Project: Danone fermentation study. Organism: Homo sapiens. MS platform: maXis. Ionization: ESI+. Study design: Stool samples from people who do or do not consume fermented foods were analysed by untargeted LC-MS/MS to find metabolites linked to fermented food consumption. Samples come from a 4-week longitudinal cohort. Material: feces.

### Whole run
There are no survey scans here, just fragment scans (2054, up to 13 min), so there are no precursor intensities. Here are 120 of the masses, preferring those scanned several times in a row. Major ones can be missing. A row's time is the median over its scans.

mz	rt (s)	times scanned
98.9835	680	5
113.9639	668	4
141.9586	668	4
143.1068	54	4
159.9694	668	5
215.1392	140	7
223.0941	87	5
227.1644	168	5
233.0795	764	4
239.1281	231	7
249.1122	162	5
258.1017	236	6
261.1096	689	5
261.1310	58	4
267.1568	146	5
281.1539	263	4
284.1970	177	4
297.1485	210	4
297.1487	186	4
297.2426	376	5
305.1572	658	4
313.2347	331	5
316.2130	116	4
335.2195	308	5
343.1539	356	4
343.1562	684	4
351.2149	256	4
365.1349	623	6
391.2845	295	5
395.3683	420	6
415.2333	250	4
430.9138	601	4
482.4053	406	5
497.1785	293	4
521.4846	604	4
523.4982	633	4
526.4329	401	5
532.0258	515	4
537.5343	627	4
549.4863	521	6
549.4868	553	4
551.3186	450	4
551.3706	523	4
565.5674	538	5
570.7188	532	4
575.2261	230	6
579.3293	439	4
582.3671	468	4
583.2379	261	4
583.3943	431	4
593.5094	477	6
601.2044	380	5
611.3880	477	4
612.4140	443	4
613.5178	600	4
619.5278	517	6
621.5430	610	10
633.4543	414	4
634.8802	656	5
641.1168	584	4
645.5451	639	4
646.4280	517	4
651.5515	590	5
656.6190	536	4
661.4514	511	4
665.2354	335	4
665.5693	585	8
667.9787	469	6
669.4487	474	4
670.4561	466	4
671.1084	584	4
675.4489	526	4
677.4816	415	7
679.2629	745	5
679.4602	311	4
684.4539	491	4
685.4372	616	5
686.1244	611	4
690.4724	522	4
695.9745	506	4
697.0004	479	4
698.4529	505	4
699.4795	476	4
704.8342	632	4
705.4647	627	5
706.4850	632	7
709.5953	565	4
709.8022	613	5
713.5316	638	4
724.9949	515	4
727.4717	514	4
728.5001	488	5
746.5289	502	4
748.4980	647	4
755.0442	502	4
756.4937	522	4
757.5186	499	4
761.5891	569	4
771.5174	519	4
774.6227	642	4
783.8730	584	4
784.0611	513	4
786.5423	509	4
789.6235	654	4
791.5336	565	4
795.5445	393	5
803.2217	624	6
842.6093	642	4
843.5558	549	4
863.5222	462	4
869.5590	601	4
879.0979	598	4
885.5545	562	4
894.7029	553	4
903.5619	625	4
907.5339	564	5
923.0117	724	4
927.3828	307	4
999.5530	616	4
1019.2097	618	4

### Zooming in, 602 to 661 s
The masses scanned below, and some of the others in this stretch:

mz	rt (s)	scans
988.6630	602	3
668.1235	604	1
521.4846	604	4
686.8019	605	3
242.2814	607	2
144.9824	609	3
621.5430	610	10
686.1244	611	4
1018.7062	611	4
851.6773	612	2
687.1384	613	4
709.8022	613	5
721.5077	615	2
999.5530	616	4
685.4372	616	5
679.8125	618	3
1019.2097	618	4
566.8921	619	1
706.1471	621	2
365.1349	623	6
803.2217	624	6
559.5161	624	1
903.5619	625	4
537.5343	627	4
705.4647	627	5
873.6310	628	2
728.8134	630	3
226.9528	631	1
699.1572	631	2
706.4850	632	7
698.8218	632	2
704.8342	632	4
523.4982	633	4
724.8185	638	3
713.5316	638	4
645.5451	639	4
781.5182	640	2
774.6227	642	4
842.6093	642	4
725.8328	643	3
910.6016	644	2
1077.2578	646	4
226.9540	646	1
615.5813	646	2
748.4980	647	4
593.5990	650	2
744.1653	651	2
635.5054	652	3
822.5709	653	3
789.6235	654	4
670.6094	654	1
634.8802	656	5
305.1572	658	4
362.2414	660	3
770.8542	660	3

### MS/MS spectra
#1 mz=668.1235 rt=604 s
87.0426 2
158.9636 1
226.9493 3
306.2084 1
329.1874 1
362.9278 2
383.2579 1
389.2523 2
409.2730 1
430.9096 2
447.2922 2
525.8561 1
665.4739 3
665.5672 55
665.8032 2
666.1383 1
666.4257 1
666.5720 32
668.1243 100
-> Likely inorganic or metal-containing ion.

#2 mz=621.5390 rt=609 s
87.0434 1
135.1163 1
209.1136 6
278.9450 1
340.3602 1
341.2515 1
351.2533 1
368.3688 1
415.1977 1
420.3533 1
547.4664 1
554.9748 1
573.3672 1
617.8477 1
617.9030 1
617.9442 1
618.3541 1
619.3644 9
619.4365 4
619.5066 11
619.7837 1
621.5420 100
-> Low-mass fragments fit 135.1163 C10H15+, 87.0434 C4H7O2+.

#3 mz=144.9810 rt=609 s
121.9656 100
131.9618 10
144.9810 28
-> Likely inorganic or metal-containing ion.

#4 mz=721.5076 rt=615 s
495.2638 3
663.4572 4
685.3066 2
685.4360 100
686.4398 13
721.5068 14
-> Best ion formula, uncertain: C44H70N2O4P+. Another ion of the same compound would help confirm this. Some main peaks are unassigned, so the spectrum may be mixed.

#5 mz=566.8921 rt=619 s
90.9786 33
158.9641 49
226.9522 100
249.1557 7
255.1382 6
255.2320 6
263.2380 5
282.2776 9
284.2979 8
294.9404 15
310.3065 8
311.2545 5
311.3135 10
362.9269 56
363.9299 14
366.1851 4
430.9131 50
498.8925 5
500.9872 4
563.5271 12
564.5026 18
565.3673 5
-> Likely salt cluster ion.

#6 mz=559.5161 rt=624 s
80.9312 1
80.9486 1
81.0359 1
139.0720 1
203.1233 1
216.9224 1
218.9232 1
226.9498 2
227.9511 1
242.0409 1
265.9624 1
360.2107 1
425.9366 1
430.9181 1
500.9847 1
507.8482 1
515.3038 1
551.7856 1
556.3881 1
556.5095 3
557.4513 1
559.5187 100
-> Composition C34H68N2NaO2+; not identified further. Another ion of the same compound would help confirm this.

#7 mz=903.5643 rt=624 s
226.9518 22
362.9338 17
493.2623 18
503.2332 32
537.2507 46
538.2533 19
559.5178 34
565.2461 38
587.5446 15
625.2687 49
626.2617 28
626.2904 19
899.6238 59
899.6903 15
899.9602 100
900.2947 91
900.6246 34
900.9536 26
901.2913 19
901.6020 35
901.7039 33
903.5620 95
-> Best ion formula, uncertain: C55H75N4O7+.

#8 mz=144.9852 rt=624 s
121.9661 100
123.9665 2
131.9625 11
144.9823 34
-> Best ion formula, uncertain: C5H2N2NaS+. Some main peaks are unassigned, so the spectrum may be mixed.

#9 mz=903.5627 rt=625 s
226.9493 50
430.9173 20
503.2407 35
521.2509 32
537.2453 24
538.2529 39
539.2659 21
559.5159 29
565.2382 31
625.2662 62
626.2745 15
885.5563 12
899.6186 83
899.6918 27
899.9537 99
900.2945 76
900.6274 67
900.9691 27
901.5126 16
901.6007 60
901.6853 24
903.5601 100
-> Best ion formula, uncertain: C55H75N4O7+. Some main peaks are unassigned, so the spectrum may be mixed.

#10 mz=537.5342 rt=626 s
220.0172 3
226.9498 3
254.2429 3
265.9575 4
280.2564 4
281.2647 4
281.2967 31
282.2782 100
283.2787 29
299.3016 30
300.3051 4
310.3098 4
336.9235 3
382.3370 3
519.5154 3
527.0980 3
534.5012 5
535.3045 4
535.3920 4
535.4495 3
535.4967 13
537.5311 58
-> Composition C34H69N2O2+; not identified further. A better scan would help confirm this.

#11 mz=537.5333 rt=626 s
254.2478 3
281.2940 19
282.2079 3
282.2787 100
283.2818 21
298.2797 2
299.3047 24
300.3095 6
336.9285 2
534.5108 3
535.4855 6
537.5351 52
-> [M+H]+ of C34H68N2O2; a weak lead is N-[2-(hexadecanoylamino)ethyl]hexadecanamide, CCCCCCCCCCCCCCCC(=O)NCCNC(=O)CCCCCCCCCCCCCCC or something close to it.

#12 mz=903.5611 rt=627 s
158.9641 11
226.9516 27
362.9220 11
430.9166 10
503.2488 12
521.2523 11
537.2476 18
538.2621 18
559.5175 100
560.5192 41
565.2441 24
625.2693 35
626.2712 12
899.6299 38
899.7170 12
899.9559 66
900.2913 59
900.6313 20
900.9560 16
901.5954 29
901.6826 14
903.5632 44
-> Best ion formula, uncertain: C55H75N4O7+. This spectrum alone may not be enough to confirm it.

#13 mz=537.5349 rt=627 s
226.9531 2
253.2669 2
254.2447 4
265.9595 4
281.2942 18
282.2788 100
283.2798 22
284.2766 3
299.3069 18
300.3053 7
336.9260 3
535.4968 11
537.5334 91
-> [M+H]+ of C34H68N2O2; a weak lead is N-[2-(hexadecanoylamino)ethyl]hexadecanamide, CCCCCCCCCCCCCCCC(=O)NCCNC(=O)CCCCCCCCCCCCCCC or something close to it. A better scan would help confirm this.

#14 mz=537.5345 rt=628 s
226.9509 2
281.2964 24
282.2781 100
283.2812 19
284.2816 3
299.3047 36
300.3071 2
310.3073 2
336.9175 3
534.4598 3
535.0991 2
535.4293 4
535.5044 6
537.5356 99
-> [M+H]+ of C34H68N2O2; a weak lead is N-[2-(hexadecanoylamino)ethyl]hexadecanamide, CCCCCCCCCCCCCCCC(=O)NCCNC(=O)CCCCCCCCCCCCCCC or something close to it. A better scan would help confirm this.

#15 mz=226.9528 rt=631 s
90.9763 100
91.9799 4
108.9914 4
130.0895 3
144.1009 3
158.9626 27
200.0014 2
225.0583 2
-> Likely salt cluster ion.

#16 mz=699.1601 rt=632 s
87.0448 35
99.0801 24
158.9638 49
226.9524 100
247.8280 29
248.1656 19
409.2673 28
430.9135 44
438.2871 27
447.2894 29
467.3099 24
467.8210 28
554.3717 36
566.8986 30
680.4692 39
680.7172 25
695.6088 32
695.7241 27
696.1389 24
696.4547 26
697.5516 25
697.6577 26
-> Low-mass fragments fit 87.0448 C4H7O2+.

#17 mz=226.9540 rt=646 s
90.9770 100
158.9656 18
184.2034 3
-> Likely salt cluster ion.

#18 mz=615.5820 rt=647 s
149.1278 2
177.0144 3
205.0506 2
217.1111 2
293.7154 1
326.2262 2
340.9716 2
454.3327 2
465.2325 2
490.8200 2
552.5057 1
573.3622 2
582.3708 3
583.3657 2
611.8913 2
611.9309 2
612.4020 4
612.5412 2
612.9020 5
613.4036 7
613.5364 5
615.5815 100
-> Best ion formula, uncertain: C38H76N2NaO2+. Another ion of the same compound would help confirm this.

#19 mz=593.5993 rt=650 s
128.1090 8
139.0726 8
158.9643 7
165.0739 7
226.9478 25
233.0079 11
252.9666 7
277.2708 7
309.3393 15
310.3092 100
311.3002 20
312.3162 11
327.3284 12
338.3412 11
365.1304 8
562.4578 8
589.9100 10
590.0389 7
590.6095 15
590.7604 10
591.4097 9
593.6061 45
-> Best ion formula, uncertain: C38H77N2O2+.
Structure candidates for C38H76N2O2 [M+H]+, most likely first:
  CCCCCCCCCCCCCCCCCC(=O)NCCNC(=O)CCCCCCCCCCCCCCCCC 44%
  CC(C)CCCCCCCCCCCCCCC(=O)NCCNC(=O)CCCCCCCCCCCCCCC(C)C 3%
  other 53%

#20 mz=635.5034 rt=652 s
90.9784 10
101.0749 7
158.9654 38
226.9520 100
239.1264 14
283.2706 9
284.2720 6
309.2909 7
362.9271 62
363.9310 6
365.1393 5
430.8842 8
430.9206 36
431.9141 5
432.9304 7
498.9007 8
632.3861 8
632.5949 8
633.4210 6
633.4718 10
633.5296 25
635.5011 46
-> Likely inorganic or metal-containing ion.

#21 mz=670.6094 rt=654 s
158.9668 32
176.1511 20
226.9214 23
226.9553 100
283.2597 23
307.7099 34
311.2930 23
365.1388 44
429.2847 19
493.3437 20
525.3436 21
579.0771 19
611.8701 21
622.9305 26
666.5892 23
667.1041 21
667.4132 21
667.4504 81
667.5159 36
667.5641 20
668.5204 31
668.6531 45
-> Composition C42H81NNaO3+; not identified further. Another ion of the same compound would help confirm this.

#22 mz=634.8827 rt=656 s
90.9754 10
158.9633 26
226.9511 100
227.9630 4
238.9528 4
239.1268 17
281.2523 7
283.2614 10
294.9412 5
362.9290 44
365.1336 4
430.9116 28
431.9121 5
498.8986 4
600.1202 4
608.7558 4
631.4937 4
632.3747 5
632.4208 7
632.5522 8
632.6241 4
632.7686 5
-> Likely inorganic or metal-containing ion.

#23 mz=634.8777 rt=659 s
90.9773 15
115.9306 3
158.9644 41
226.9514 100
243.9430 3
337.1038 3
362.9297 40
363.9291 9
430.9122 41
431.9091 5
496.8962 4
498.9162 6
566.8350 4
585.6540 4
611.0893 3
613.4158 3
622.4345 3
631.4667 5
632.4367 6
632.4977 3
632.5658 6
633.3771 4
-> Likely salt cluster ion.

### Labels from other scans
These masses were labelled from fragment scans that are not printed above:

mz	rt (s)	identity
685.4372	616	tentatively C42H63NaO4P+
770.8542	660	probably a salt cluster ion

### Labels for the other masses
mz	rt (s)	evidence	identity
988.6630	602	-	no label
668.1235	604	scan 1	probably an inorganic or metal-containing ion
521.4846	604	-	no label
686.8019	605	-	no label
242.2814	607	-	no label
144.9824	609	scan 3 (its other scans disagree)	probably an inorganic or metal-containing ion
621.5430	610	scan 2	no label
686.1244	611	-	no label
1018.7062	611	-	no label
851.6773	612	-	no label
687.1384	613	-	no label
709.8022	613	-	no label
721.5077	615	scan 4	tentatively C44H70N2O4P+ (the spectrum may be mixed)
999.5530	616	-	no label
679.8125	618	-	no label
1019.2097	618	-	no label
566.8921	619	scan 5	probably a salt cluster ion
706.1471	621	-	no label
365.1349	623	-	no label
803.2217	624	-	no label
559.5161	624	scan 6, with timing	probably [M+Na]+ of the molecule that gives 537.5343 (tentatively N-[2-(hexadecanoylamino)ethyl]hexadecanamide or an isomer), usually a lab contaminant
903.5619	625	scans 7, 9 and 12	tentatively C55H75N4O7+
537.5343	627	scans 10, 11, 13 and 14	tentatively N-[2-(hexadecanoylamino)ethyl]hexadecanamide or an isomer, C34H68N2O2 [M+H]+, usually a lab contaminant
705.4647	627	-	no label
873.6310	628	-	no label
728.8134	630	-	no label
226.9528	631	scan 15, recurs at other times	probably a salt cluster ion (perhaps background, or a peak's tail)
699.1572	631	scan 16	no label
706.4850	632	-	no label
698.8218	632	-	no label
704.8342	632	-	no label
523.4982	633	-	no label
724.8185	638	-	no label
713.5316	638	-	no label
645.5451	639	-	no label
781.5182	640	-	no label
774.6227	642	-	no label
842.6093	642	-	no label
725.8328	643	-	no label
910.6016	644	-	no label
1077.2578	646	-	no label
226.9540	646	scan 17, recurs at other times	probably a salt cluster ion (perhaps background, or a peak's tail)
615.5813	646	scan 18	tentatively C38H76N2NaO2+
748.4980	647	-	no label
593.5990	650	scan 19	tentatively C38H77N2O2+
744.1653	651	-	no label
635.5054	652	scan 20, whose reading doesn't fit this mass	no label
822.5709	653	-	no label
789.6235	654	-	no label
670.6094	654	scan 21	probably C42H81NNaO3+
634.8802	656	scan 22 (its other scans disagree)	probably an inorganic or metal-containing ion
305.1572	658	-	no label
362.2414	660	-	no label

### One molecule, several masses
- At 627 s, 2 masses probably come from one molecule, tentatively N-[2-(hexadecanoylamino)ethyl]hexadecanamide or an isomer (C34H68N2O2), usually a lab contaminant: 537.5343 [M+H]+ and 559.5161 [M+Na]+.